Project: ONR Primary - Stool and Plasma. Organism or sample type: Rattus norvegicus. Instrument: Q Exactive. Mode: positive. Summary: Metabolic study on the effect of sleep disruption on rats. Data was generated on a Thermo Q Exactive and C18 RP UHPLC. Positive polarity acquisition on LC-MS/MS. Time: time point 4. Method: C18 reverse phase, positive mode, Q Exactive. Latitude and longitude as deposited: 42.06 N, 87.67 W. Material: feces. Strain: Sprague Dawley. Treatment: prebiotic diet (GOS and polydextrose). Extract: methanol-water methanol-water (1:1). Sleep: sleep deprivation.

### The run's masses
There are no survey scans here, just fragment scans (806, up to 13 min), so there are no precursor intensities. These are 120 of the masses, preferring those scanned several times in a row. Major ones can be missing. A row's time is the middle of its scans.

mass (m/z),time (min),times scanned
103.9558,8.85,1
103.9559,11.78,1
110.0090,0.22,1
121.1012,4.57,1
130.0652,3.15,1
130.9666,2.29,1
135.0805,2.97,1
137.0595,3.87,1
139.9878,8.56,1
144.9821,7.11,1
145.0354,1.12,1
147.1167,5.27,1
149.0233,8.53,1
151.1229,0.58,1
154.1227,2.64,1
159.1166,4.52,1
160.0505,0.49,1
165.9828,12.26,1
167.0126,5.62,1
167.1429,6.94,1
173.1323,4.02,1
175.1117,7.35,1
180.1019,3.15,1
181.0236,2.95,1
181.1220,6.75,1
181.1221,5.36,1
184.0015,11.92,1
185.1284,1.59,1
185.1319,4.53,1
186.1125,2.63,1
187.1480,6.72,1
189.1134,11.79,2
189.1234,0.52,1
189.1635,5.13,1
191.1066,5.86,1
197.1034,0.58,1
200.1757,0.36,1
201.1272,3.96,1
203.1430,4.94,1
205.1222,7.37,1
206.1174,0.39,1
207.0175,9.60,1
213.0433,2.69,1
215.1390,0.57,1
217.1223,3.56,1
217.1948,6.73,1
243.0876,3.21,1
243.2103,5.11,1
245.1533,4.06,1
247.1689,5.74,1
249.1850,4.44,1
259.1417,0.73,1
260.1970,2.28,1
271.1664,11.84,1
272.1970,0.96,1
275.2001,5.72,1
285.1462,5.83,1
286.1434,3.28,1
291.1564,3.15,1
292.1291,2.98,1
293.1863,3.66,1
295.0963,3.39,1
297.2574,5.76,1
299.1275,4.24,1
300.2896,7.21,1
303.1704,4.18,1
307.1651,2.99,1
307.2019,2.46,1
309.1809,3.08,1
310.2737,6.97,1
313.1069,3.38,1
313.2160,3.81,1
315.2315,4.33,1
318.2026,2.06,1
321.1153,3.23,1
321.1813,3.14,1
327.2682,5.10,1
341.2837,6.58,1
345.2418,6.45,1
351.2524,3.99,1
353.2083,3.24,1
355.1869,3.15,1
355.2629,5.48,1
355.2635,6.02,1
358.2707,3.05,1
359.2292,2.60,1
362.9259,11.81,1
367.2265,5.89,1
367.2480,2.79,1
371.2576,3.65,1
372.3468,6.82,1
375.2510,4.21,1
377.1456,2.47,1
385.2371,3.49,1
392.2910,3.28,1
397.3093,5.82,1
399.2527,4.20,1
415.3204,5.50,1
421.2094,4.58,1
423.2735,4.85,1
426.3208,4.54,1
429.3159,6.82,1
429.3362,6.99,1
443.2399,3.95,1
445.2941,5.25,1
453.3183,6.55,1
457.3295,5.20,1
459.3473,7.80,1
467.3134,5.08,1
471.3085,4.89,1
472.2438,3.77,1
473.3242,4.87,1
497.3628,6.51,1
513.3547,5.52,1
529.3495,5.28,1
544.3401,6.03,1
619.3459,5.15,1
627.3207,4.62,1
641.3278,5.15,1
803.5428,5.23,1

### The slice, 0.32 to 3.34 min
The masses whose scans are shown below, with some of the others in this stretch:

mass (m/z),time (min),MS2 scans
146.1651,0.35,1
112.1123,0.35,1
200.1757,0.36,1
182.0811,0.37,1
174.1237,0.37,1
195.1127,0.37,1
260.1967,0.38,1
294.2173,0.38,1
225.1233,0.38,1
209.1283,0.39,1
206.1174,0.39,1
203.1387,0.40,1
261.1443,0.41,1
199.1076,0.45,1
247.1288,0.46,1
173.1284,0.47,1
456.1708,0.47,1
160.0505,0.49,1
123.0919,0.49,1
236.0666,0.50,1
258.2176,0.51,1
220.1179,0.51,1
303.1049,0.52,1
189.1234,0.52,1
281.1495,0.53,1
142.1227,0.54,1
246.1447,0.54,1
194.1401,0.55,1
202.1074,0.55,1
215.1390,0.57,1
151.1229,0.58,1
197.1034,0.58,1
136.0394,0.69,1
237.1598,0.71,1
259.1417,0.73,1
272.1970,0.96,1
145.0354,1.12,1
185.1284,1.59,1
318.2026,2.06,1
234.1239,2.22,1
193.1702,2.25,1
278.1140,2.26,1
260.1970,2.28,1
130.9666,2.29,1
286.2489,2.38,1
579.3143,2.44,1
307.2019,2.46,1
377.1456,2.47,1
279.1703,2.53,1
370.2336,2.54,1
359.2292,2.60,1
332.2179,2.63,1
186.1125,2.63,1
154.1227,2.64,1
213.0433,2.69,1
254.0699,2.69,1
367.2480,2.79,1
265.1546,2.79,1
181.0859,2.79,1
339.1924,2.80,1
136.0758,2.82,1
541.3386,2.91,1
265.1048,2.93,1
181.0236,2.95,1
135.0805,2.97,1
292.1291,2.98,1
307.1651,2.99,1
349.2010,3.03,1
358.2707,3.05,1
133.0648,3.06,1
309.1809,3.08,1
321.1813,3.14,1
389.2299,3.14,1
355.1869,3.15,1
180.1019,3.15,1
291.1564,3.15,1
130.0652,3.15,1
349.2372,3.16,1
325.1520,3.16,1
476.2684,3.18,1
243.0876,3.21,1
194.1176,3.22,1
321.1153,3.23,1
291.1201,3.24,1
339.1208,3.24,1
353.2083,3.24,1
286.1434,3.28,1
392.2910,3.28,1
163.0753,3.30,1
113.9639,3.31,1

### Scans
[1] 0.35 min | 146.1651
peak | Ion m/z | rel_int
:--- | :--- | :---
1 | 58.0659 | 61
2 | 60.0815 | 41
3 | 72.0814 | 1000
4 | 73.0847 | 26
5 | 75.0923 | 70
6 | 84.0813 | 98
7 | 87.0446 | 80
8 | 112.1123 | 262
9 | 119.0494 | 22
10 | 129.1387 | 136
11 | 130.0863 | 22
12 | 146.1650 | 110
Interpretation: spermidine, C7H19N3, [M+H]+, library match (level 2). SMILES C(CN)CCNCCCN.
Peak assignments:
58.0659 = C3H8N+ loss of C4H12N2
72.0814 = C4H10N+ (piece *CCCCN)
75.0923 = C3H11N2+ loss of C4H9N
129.1387 = C7H17N2+ loss of NH3
146.1650 = C7H20N3+ precursor

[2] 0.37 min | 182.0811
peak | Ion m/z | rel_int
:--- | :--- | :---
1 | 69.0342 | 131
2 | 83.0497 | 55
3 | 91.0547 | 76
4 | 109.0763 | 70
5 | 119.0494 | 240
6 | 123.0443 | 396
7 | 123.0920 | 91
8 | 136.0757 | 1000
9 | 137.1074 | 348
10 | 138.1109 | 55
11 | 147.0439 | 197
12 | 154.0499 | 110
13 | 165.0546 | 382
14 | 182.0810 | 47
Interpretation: Formula C9H11NO3, ion [M+H]+. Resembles Tyrosine (NC(Cc1ccc(O)cc1)C(=O)O) but not peak for peak; possibly an isomer.
Peak assignments:
91.0547 = C7H7+ loss of C2H5NO3
119.0494 = C8H7O+ loss of CH5NO2
123.0443 = C7H7O2+ loss of C2H5NO
136.0757 = C8H10NO+ loss of CH2O2
147.0439 = C9H7O2+ loss of H2O + NH3
165.0546 = C9H9O3+ loss of NH3
182.0810 = C9H12NO3+ precursor

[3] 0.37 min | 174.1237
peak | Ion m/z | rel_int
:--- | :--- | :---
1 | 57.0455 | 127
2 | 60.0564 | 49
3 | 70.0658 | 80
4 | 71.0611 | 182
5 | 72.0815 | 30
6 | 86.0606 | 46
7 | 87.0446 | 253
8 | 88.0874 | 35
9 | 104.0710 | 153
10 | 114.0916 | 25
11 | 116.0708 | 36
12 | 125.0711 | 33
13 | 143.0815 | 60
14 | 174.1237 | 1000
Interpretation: Ion C7H16N3O2+, likely [M+H]+ of C7H15N3O2; structure open.
Structure candidates for C7H15N3O2 [M+H]+, most likely first:
0.21 CN=C(NC)NCCCC(=O)O (in silico)
0.79 something else
Peak assignments:
57.0455 = C2H5N2+
70.0658 = C4H8N+
71.0611 = C3H7N2+
72.0815 = C4H10N+
86.0606 = C4H8NO+ loss of C3H8N2O
87.0446 = C4H7O2+ loss of C3H9N3
88.0874 = C3H10N3+ loss of C4H6O2
104.0710 = C4H10NO2+ loss of C3H6N2
114.0916 = C6H12NO+ loss of CH4N2O
116.0708 = C5H10NO2+ loss of C2H6N2
125.0711 = C6H9N2O+
143.0815 = C6H11N2O2+ loss of CH5N
174.1237 = C7H16N3O2+ precursor

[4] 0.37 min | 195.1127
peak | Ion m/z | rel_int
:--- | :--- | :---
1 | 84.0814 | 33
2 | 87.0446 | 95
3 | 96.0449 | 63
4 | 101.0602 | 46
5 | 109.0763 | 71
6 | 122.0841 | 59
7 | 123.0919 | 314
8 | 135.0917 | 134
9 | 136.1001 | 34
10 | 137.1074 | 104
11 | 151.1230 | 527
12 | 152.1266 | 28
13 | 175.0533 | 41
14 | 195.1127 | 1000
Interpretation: Composition C10H15N2O2+; not identified further.
Peak assignments:
84.0814 = C5H10N+
87.0446 = C4H7O2+
96.0449 = C5H6NO+ loss of C5H9NO
101.0602 = C5H9O2+ loss of C5H6N2
109.0763 = C6H9N2+ loss of C4H6O2
122.0841 = C7H10N2+•
123.0919 = C7H11N2+ loss of C3H4O2
135.0917 = C8H11N2+ loss of C2H4O2
137.1074 = C8H13N2+ loss of C2H2O2
151.1230 = C9H15N2+ loss of CO2
195.1127 = C10H15N2O2+ precursor

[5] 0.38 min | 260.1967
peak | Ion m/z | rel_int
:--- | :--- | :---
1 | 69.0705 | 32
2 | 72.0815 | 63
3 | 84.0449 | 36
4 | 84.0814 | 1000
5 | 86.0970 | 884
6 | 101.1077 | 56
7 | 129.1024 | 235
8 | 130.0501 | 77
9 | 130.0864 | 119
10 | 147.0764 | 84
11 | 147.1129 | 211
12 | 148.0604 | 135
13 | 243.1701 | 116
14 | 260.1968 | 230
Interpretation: Ion C12H26N3O3+, likely [M+H]+ of C12H25N3O3; structure open. Likely class: Carboxylic acids and derivatives.
Structure candidates for C12H25N3O3 [M+H]+, most likely first:
0.17 isoleucyl-lysine, CCC(C)C(N)C(=O)NC(CCCCN)C(=O)O
0.10 leucyllysine, CC(C)CC(N)C(=O)NC(CCCCN)C(=O)O
0.04 H-Lys-Leu-OH, CC(C)CC(NC(=O)C(N)CCCCN)C(=O)O
0.04 Lysyl-Isoleucine, CCC(C)C(NC(=O)C(N)CCCCN)C(=O)O
0.65 something else
Peak assignments:
72.0815 = C4H10N+
84.0814 = C5H10N+
86.0970 = C5H12N+
101.1077 = C5H13N2+
129.1024 = C6H13N2O+
130.0501 = C5H8NO3+
130.0864 = C6H12NO2+
147.0764 = C5H11N2O3+
147.1129 = C6H15N2O2+
243.1701 = C12H23N2O3+ loss of NH3
260.1968 = C12H26N3O3+ precursor

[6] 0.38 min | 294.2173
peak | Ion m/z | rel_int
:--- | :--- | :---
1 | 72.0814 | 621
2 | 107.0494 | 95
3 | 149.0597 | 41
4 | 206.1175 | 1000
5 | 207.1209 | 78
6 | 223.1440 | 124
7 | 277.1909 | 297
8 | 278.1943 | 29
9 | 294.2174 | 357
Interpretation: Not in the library, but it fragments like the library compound (NCCCCNCCCNC(=O)C=Cc1ccccc1) offset by +18.0106 = +H2O. That gives C16H28N3O2+. Most simply water added: a hydrated form, or a less dehydrated ion of the same compound, position undetermined. The link is tentative.
Peak assignments:
72.0814 = C4H10N+
149.0597 = C9H9O2+
206.1175 = C12H16NO2+ loss of C4H12N2
223.1440 = C12H19N2O2+ loss of C4H9N
277.1909 = C16H25N2O2+ loss of NH3
294.2174 = C16H28N3O2+ precursor

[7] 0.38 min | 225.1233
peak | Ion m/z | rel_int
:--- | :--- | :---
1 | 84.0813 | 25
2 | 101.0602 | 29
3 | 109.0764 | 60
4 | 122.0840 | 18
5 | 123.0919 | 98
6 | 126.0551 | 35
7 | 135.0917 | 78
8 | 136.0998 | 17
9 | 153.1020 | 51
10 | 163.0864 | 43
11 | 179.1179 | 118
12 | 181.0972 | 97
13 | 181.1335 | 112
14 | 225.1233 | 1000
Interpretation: Ion C11H17N2O3+, likely [M+H]+ of C11H16N2O3; structure open.
Peak assignments:
84.0813 = C5H10N+
101.0602 = C5H9O2+
109.0764 = C6H9N2+
122.0840 = C7H10N2+•
123.0919 = C7H11N2+
126.0551 = C6H8NO2+ loss of C5H9NO
135.0917 = C8H11N2+ loss of C3H6O3
136.0998 = C8H12N2+•
153.1020 = C8H13N2O+ loss of C3H4O2
163.0864 = C9H11N2O+ loss of C2H6O2
179.1179 = C10H15N2O+ loss of CH2O2
181.0972 = C9H13N2O2+ loss of C2H4O
181.1335 = C10H17N2O+ loss of CO2
225.1233 = C11H17N2O3+ precursor

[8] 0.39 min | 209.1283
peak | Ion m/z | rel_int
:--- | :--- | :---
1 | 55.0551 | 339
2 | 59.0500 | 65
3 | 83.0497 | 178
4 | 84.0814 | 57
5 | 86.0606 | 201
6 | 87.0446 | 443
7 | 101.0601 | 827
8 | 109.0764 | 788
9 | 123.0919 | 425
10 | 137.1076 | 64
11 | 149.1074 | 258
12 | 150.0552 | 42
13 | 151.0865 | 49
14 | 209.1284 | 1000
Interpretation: Composition C11H17N2O2+; not identified further.
Peak assignments:
55.0551 = C4H7+
59.0500 = C3H7O+
83.0497 = C5H7O+
84.0814 = C5H10N+
86.0606 = C4H8NO+
87.0446 = C4H7O2+
101.0601 = C5H9O2+
109.0764 = C6H9N2+
123.0919 = C7H11N2+ loss of C4H6O2
137.1076 = C8H13N2+ loss of C3H4O2
149.1074 = C9H13N2+ loss of C2H4O2
150.0552 = C8H8NO2+ loss of C3H9N
151.0865 = C8H11N2O+ loss of C3H6O
209.1284 = C11H17N2O2+ precursor

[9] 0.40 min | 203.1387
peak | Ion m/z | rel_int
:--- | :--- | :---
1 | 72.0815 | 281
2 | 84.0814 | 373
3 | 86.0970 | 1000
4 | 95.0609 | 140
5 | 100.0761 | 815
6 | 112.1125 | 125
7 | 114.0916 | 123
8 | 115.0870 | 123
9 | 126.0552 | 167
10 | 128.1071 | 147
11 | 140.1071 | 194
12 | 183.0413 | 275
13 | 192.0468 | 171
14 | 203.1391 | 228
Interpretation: Composition C9H19N2O3+; not identified further.
Peak assignments:
72.0815 = C4H10N+
84.0814 = C5H10N+
86.0970 = C5H12N+
95.0609 = C5H7N2+
100.0761 = C5H10NO+
112.1125 = C7H14N+ loss of C2H5NO3
114.0916 = C6H12NO+ loss of C3H7NO2
115.0870 = C5H11N2O+ loss of C4H8O2
126.0552 = C6H8NO2+
128.1071 = C7H14NO+ loss of C2H5NO2
140.1071 = C8H14NO+ loss of CH5NO2
203.1391 = C9H19N2O3+ precursor

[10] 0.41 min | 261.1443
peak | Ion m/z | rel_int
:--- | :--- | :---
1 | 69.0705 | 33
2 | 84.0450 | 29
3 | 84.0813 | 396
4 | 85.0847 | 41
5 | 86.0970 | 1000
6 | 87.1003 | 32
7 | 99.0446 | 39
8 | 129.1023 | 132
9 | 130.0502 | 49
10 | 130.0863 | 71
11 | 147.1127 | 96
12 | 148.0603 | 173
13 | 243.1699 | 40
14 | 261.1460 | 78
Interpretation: [M+H]+ of C11H20N2O5. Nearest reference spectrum Leu-Glu, CC(C)CC(N)C(=O)NC(CCC(=O)O)C(=O)O; the fit is partial, so an isomer is as likely.
Peak assignments:
69.0705 = C5H9+
84.0450 = C4H6NO+
84.0813 = C5H10N+
86.0970 = C5H12N+
129.1023 = C6H13N2O+
130.0502 = C5H8NO3+
130.0863 = C6H12NO2+
147.1127 = C6H15N2O2+
148.0603 = C5H10NO4+
261.1460 = C11H21N2O5+ precursor

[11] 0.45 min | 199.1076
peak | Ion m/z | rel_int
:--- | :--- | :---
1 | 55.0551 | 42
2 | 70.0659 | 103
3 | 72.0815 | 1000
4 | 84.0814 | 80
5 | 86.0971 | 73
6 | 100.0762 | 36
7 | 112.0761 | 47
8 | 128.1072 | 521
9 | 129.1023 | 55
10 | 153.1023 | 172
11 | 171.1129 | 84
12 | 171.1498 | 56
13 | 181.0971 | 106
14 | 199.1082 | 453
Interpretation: Composition C9H15N2O3+; not identified further.
Structure candidates, most likely first:
0.10 1-[(2S)-2-amino-3-methylbutanoyl]pyrrolidine-2,5-dione, CC(C)C(N)C(=O)N1C(=O)CCC1=O as [M+H]+
0.03 2-[(2-acetamidoacetyl)amino]-3-methylbutanoic acid, CC(=O)NCC(=O)NC(C(=O)O)C(C)C as [M+H-H2O]+
0.03 CC(=O)C1NC(=O)C(C(C)C)NC1=O as [M+H]+ (in silico)
0.84 something else
Peak assignments:
55.0551 = C4H7+
70.0659 = C4H8N+
72.0815 = C4H10N+
84.0814 = C5H10N+
86.0971 = C5H12N+
112.0761 = C6H10NO+ loss of C3H5NO2
128.1072 = C7H14NO+ loss of C2HNO2
129.1023 = C6H13N2O+ loss of C3H2O2
153.1023 = C8H13N2O+ loss of CH2O2
171.1129 = C8H15N2O2+ loss of CO
181.0971 = C9H13N2O2+ loss of H2O
199.1082 = C9H15N2O3+ precursor

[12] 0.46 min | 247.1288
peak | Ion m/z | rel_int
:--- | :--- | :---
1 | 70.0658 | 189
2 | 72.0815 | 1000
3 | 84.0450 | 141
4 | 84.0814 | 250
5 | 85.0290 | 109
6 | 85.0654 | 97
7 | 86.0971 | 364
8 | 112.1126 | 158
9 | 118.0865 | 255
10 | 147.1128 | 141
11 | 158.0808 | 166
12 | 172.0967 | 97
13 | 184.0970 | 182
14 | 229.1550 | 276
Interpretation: Ion C10H19N2O5+, likely [M+H]+ of C10H18N2O5; structure open.
Structure candidates for C10H18N2O5 [M+H]+, most likely first:
0.18 gamma-glutamylvaline, CC(C)C(NC(=O)CCC(N)C(=O)O)C(=O)O
0.04 2-amino-5-[[(1S)-1-carboxybutyl]amino]-5-oxopentanoic acid, CCCC(NC(=O)CCC(N)C(=O)O)C(=O)O
0.78 something else
Peak assignments:
70.0658 = C4H8N+
72.0815 = C4H10N+
84.0450 = C4H6NO+
84.0814 = C5H10N+
85.0290 = C4H5O2+
85.0654 = C5H9O+
86.0971 = C5H12N+
112.1126 = C7H14N+
118.0865 = C5H12NO2+
147.1128 = C6H15N2O2+
158.0808 = C7H12NO3+ loss of C3H7NO2
172.0967 = C8H14NO3+ loss of C2H5NO2
184.0970 = C9H14NO3+ loss of CH5NO2

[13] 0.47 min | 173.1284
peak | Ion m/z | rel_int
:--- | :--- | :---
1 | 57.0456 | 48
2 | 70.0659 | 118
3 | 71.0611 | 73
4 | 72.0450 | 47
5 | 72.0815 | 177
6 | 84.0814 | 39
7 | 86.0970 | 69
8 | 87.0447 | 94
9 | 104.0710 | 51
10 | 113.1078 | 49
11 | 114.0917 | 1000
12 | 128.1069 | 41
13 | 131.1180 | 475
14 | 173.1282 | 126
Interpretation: [M+H]+ of N-(4-acetamidobutyl)acetamide (C8H16N2O2); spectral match. CC(=O)NCCCCNC(C)=O.
Peak assignments:
57.0456 = C2H5N2+
70.0659 = C4H8N+
71.0611 = C3H7N2+
72.0450 = C3H6NO+
72.0815 = C4H10N+
84.0814 = C5H10N+ loss of C3H7NO2
86.0970 = C5H12N+ loss of C3H5NO2
87.0447 = C4H7O2+ loss of C4H10N2
104.0710 = C4H10NO2+ loss of C4H7N
113.1078 = C6H13N2+ loss of C2H4O2
114.0917 = C6H12NO+ (piece *CCCCNC(C)=O)
128.1069 = C7H14NO+ loss of CH3NO
131.1180 = C6H15N2O+ loss of C2H2O
173.1282 = C8H17N2O2+ precursor

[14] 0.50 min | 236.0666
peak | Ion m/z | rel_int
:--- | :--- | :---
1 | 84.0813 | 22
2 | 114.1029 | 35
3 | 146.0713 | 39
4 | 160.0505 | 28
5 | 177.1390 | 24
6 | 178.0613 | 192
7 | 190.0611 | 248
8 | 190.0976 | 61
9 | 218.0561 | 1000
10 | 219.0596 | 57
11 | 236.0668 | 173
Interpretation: Ion C10H10N3O4+, likely [M+H]+ of C10H9N3O4; structure open.
Peak assignments:
178.0613 = C8H8N3O2+ loss of C2H2O2
190.0611 = C9H8N3O2+ loss of CH2O2
218.0561 = C10H8N3O3+ loss of H2O
236.0668 = C10H10N3O4+ precursor

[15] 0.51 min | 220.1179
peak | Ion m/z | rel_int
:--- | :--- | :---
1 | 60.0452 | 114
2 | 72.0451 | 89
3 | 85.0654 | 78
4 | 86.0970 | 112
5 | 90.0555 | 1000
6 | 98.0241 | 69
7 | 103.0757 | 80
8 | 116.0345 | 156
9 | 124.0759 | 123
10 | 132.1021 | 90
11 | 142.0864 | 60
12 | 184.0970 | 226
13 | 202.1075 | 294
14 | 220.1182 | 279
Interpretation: pantothenic acid, C9H17NO5, [M+H]+, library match (level 2). SMILES CC(C)(CO)C(O)C(=O)NCCC(=O)O.
Peak assignments:
72.0451 = C3H6NO+
85.0654 = C5H9O+
86.0970 = C5H12N+
90.0555 = C3H8NO2+
98.0241 = C4H4NO2+
103.0757 = C5H11O2+ (piece *C(O)C(C)(C)CO)
116.0345 = C4H6NO3+ (piece *C(=O)NCCC(=O)O)
124.0759 = C7H10NO+
142.0864 = C7H12NO2+ loss of C2H6O3
184.0970 = C9H14NO3+ loss of 2 H2O
202.1075 = C9H16NO4+ loss of H2O
220.1182 = C9H18NO5+ precursor

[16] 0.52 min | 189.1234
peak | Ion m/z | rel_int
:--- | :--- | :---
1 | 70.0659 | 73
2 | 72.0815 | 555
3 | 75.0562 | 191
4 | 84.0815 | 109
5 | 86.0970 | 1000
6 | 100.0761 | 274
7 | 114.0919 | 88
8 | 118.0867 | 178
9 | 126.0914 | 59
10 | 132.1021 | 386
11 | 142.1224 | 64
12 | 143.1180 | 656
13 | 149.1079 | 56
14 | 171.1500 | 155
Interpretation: Ion C8H17N2O3+, likely [M+H]+ of C8H16N2O3; structure open.
Structure candidates for C8H16N2O3 [M+H]+, most likely first:
0.14 Gly-Ile, CCC(C)C(NC(=O)CN)C(=O)O
0.07 Gly-Leu, CC(C)CC(NC(=O)CN)C(=O)O
0.79 something else
Peak assignments:
70.0659 = C4H8N+
72.0815 = C4H10N+
75.0562 = C2H7N2O+
84.0815 = C5H10N+
86.0970 = C5H12N+
100.0761 = C5H10NO+ loss of C3H7NO2
114.0919 = C6H12NO+ loss of C2H5NO2
118.0867 = C5H12NO2+ loss of C3H5NO
126.0914 = C7H12NO+ loss of CH5NO2
132.1021 = C6H14NO2+ loss of C2H3NO
143.1180 = C7H15N2O+ loss of CH2O2

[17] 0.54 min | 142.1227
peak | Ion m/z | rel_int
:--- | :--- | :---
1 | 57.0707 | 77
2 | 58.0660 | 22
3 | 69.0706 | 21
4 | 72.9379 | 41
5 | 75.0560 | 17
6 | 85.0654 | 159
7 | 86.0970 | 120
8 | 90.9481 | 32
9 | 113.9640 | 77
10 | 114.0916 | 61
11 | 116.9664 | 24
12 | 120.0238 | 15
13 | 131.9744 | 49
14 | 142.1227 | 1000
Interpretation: Composition C8H16NO+; not identified further.
Peak assignments:
57.0707 = C4H9+ loss of C4H7NO
58.0660 = C3H8N+ loss of C5H8O
69.0706 = C5H9+ loss of C3H7NO
85.0654 = C5H9O+ loss of C3H7N
86.0970 = C5H12N+ loss of C3H4O
114.0916 = C6H12NO+ loss of C2H4
142.1227 = C8H16NO+ precursor

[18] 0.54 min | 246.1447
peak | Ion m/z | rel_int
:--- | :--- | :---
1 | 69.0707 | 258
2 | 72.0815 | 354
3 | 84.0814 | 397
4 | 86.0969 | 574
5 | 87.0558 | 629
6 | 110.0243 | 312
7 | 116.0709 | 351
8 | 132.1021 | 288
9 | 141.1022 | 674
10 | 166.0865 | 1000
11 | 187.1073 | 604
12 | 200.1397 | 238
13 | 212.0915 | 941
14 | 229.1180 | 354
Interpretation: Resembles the [M+H]+ spectrum of aspartylleucine (CC(C)CC(NC(=O)C(N)CC(=O)O)C(=O)O, m/z 247.1288); the precursor differs by +HN -O. That gives C10H19N3O4 ([M+H]+). The formula is firmer than the structure.
Peak assignments:
69.0707 = C5H9+
72.0815 = C4H10N+
84.0814 = C5H10N+
86.0969 = C5H12N+
87.0558 = C3H7N2O+
110.0243 = C5H4NO2+
116.0709 = C5H10NO2+
132.1021 = C6H14NO2+
141.1022 = C7H13N2O+
166.0865 = C9H12NO2+
187.1073 = C8H15N2O3+ loss of C2H5NO
200.1397 = C9H18N3O2+ loss of CH2O2
229.1180 = C10H17N2O4+ loss of NH3

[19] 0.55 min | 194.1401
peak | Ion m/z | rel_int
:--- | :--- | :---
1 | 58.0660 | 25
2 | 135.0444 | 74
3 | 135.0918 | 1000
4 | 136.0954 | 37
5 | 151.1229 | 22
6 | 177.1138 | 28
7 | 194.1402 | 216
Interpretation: Ion C9H16N5+, likely [M+H]+ of C9H15N5; structure open.
Peak assignments:
135.0918 = C8H11N2+ loss of CH5N3
194.1402 = C9H16N5+ precursor

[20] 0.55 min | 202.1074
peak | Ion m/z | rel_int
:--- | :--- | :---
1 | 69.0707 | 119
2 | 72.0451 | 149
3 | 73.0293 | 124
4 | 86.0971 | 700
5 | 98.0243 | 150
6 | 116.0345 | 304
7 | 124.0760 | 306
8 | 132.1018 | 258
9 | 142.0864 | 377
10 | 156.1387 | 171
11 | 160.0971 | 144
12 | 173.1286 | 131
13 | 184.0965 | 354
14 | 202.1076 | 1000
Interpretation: Comes out with scan 15, and the two masses fit one molecule, C9H17NO5, as [M+H]+ there and [M+H-H2O]+ here. That would make the ion C9H16NO4+.
Peak assignments:
69.0707 = C5H9+
72.0451 = C3H6NO+
73.0293 = C3H5O2+
86.0971 = C5H12N+
98.0243 = C4H4NO2+
116.0345 = C4H6NO3+ loss of C5H10O
124.0760 = C7H10NO+ loss of C2H6O3
132.1018 = C6H14NO2+ loss of C3H2O2
142.0864 = C7H12NO2+ loss of C2H4O2
160.0971 = C7H14NO3+ loss of C2H2O
184.0965 = C9H14NO3+ loss of H2O
202.1076 = C9H16NO4+ precursor

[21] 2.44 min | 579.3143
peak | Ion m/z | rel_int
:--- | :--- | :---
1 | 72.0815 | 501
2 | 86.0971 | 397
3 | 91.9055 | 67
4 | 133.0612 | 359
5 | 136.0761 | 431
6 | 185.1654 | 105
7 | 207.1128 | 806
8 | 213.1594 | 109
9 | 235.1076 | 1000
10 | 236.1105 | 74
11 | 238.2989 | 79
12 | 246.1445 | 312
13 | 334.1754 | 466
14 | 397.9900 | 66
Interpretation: Tentative composition C30H44N4NaO6+. This ion alone may not settle the call.
Peak assignments:
72.0815 = C4H10N+
86.0971 = C5H12N+
133.0612 = C4H9N2O3+
136.0761 = C8H10NO+
185.1654 = C10H21N2O+
207.1128 = C11H15N2O2+
213.1594 = C11H21N2O2+
235.1076 = C12H15N2O3+
246.1445 = C10H20N3O4+
334.1754 = C15H25N3NaO4+

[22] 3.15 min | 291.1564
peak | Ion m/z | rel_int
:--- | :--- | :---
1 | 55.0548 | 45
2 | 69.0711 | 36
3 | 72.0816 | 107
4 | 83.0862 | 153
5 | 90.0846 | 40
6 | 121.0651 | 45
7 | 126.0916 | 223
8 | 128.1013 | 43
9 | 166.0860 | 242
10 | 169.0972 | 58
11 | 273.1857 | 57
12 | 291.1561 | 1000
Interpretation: Tentative composition C15H24NaO4+. The call may need more than this one scan.

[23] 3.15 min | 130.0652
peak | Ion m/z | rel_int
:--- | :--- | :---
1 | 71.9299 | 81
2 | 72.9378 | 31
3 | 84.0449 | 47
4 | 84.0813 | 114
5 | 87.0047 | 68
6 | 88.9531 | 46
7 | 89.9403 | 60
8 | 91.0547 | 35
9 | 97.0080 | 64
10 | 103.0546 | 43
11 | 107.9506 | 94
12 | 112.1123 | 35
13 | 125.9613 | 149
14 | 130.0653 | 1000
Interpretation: Tentative composition C9H8N+.

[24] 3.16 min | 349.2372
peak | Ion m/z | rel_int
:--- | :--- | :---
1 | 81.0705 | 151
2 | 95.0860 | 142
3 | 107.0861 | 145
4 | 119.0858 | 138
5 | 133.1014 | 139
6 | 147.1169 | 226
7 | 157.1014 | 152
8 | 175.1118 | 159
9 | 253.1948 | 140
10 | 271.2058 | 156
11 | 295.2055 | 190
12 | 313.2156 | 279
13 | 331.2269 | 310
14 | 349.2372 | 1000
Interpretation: Tentatively Alfadolone, CC12CC(=O)C3C(CCC4CC(O)CCC43C)C1CCC2C(=O)CO or a related isomer (C21H32O4, [M+H]+).
Structure candidates for C21H32O4 [M+H]+, most likely first:
0.29 Alfadolone, CC12CC(=O)C3C(CCC4CC(O)CCC43C)C1CCC2C(=O)CO
0.20 CC(=O)C1(O)CCC2C3CCC4CC(O)CCC4(C)C3C(=O)CC21C
0.07 CC(=O)C1CCC2C3CCC4CC(O)C(O)CC4(C)C3C(=O)CC12C
0.44 something else
Peak assignments:
81.0705 = C6H9+
95.0860 = C7H11+
107.0861 = C8H11+
119.0858 = C9H11+
133.1014 = C10H13+
147.1169 = C11H15+
157.1014 = C12H13+
175.1118 = C12H15O+
253.1948 = C19H25+
271.2058 = C19H27O+ loss of C2H6O3
295.2055 = C21H27O+ loss of 3 H2O
331.2269 = C21H31O3+ loss of H2O
349.2372 = C21H33O4+ precursor

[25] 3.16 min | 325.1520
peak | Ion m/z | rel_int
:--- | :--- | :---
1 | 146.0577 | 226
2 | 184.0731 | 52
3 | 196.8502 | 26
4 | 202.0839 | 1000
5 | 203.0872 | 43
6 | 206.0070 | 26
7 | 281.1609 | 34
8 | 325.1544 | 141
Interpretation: Ion C17H22N2NaO3+, likely [M+Na]+ of C17H22N2O3; structure open.
Peak assignments:
146.0577 = C7H9NNaO+
202.0839 = C10H13NNaO2+
325.1544 = C17H22N2NaO3+ precursor

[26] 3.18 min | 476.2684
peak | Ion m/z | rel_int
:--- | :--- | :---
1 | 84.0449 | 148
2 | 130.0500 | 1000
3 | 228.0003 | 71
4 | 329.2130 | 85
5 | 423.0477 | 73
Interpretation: Fragments with one fitting formula: 130.0500 C5H8NO3+, 84.0449 C4H6NO+. Tentative formulas, best first: C23H44NO5P2+, score 0.11. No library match.

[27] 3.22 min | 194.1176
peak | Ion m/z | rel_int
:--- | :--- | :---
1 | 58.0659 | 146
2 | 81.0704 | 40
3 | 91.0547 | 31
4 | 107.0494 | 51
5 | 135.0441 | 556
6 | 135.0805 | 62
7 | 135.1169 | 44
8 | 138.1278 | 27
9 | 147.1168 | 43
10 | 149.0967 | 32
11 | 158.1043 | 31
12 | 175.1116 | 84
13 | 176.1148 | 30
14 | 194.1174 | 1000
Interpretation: Composition C11H16NO2+; not identified further. A better scan would help confirm this.
Peak assignments:
58.0659 = C3H8N+
81.0704 = C6H9+
91.0547 = C7H7+
107.0494 = C7H7O+ loss of C4H9NO
135.0441 = C8H7O2+ loss of C3H9N
135.0805 = C9H11O+ loss of C2H5NO
135.1169 = C10H15+ loss of CHNO2
138.1278 = C9H16N+ loss of C2O2
149.0967 = C10H13O+ loss of CH3NO
194.1174 = C11H16NO2+ precursor

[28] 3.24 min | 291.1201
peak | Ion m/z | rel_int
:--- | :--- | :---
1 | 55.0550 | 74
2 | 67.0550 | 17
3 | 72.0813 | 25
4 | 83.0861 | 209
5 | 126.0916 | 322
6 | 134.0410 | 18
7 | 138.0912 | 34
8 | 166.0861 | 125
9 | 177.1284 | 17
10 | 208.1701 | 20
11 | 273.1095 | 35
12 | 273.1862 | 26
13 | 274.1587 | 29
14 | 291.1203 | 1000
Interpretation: Tentative composition C14H20NaO5+. A better scan would help confirm this.

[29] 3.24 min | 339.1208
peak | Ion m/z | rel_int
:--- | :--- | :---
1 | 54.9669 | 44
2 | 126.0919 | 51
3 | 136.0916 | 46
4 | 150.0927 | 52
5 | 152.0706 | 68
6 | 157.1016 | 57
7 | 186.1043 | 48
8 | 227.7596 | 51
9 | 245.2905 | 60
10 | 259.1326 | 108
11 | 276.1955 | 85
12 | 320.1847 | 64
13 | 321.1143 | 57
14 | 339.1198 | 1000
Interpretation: Tentative composition C18H20NaO5+. This ion alone may not settle the call.

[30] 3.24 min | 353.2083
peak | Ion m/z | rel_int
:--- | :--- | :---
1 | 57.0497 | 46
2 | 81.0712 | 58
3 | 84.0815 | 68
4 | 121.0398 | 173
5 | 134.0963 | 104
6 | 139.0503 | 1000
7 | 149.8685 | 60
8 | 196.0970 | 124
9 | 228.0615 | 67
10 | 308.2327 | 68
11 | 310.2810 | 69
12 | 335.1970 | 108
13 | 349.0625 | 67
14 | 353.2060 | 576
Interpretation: Tentative formulas, best first: C18H29N2O5+, score 0.56. If right, neutral C18H28N2O5, [M+H]+. If C18H29N2O5+: assigned product ions: 335.1970 C18H27N2O4+, 196.0970 C10H14NO3+, 139.0503 C6H7N2O2+, 134.0963 C9H12N+, 121.0398 C6H5N2O+, 84.0815 C5H10N+. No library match.

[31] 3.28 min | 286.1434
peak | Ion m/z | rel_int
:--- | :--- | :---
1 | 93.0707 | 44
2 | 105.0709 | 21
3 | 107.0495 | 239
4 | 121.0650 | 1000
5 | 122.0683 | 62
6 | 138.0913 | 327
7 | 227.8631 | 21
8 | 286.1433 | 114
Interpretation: [M+H]+ of C17H19NO3, probably 3-(4-hydroxyphenyl)-N-[2-(4-hydroxyphenyl)ethyl]propanamide, O=C(CCc1ccc(O)cc1)NCCc1ccc(O)cc1. Likely class: Phenols.
Structure candidates for C17H19NO3 [M+H]+, most likely first:
0.72 3-(4-hydroxyphenyl)-N-[2-(4-hydroxyphenyl)ethyl]propanamide, O=C(CCc1ccc(O)cc1)NCCc1ccc(O)cc1
0.28 something else
Peak assignments:
93.0707 = C7H9+
107.0495 = C7H7O+ hydroxybenzyl
121.0650 = C8H9O+ (piece *CCc1ccc(O)cc1)
138.0913 = C8H12NO+ (piece *NCCc1ccc(O)cc1)
286.1433 = C17H20NO3+ precursor

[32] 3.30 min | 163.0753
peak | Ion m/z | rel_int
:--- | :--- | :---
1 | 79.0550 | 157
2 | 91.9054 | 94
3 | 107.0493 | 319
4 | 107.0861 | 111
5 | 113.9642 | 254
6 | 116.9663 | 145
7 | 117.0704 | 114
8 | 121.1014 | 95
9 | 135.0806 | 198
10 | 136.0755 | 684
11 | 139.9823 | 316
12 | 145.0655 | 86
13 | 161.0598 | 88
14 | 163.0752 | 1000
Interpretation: Composition C10H11O2+; not identified further.

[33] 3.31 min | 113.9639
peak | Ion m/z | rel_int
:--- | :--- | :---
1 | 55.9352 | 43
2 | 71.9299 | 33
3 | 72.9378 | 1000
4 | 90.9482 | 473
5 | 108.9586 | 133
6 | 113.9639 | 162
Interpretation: Probably not a sample metabolite as such: iron adduct ion, FeC2H4NO+.

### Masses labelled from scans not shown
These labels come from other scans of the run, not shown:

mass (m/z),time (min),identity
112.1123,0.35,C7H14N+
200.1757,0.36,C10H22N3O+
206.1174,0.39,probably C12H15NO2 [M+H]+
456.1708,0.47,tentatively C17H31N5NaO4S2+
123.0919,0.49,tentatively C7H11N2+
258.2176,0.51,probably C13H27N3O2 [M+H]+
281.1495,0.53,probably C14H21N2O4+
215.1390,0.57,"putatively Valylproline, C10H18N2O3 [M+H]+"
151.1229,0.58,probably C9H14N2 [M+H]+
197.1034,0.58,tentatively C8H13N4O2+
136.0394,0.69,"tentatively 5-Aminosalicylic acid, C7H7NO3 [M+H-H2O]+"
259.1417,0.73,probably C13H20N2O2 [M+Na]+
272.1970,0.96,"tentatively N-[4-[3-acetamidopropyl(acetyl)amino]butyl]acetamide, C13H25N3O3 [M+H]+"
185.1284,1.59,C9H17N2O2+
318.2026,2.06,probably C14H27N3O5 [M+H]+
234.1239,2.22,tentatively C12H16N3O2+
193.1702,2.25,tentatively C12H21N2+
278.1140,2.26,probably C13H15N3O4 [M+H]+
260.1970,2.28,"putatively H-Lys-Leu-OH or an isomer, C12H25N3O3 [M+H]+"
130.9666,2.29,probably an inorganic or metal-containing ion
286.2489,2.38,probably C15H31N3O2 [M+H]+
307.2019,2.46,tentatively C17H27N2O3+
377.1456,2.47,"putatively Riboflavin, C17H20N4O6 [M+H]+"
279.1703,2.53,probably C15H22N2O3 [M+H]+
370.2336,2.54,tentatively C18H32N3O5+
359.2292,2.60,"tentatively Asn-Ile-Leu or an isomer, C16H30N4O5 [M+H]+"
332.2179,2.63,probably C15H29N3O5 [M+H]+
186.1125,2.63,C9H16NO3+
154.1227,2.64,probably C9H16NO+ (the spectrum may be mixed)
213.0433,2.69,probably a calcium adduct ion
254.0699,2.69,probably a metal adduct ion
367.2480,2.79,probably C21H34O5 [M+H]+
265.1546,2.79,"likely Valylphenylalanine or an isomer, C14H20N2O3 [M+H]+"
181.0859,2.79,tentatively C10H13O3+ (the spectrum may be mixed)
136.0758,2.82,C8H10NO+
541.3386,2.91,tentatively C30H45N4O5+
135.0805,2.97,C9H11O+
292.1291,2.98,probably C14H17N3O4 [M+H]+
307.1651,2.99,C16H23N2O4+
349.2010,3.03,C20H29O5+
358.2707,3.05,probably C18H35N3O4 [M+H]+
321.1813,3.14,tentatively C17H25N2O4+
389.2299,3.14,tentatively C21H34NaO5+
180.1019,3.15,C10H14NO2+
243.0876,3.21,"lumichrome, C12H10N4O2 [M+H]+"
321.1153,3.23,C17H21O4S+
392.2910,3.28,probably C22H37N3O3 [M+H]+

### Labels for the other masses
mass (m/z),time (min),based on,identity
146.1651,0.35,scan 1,"putatively spermidine, C7H19N3 [M+H]+"
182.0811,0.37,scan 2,"tentatively Tyrosine or an isomer, C9H11NO3 [M+H]+"
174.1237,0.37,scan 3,probably C7H15N3O2 [M+H]+
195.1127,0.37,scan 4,C10H15N2O2+
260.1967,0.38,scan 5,probably C12H25N3O3 [M+H]+
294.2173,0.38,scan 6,C16H28N3O2+
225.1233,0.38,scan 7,probably C11H16N2O3 [M+H]+
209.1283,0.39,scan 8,C11H17N2O2+
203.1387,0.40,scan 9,C9H19N2O3+
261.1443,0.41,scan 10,"tentatively Leu-Glu or an isomer, C11H20N2O5 [M+H]+"
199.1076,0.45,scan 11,C9H15N2O3+
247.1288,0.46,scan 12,probably C10H18N2O5 [M+H]+
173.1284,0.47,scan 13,"putatively N-(4-acetamidobutyl)acetamide, C8H16N2O2 [M+H]+"
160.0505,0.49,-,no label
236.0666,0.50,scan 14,probably C10H9N3O4 [M+H]+
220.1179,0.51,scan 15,"putatively pantothenic acid, C9H17NO5 [M+H]+"
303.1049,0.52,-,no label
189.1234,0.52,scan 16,probably C8H16N2O3 [M+H]+
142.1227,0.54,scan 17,C8H16NO+
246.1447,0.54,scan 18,probably C10H19N3O4 [M+H]+
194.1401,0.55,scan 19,probably C9H15N5 [M+H]+
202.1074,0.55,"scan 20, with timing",probably [M+H-H2O]+ of the molecule that gives 220.1179 (putatively pantothenic acid)
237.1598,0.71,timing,probably [M+H]+ of the molecule that gives 259.1417 (C13H20N2O2)
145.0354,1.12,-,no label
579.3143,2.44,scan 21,tentatively C30H44N4NaO6+
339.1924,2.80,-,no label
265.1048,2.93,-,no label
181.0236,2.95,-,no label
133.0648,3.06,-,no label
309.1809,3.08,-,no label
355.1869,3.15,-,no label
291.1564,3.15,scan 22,tentatively C15H24NaO4+
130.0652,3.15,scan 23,tentatively C9H8N+
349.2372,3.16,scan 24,"tentatively Alfadolone or an isomer, C21H32O4 [M+H]+"
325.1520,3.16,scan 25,probably C17H22N2O3 [M+Na]+
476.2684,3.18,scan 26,no label
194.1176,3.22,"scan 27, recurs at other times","probably C11H16NO2+ (perhaps background, or a peak's tail)"
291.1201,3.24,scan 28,tentatively C14H20NaO5+
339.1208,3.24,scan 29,tentatively C18H20NaO5+
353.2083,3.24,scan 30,no label
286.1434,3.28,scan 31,"likely 3-(4-hydroxyphenyl)-N-[2-(4-hydroxyphenyl)ethyl]propanamide, C17H19NO3 [M+H]+"
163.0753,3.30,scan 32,probably C10H11O2+
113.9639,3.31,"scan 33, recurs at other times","probably an iron adduct ion (perhaps background, or a peak's tail)"

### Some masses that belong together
- At 0.51 min, 2 masses probably come from one molecule, putatively pantothenic acid (C9H17NO5): 220.1179 [M+H]+ and 202.1074 [M+H-H2O]+.
- At 0.73 min, 2 masses probably come from one molecule, C13H20N2O2: 259.1417 [M+Na]+ and 237.1598 [M+H]+.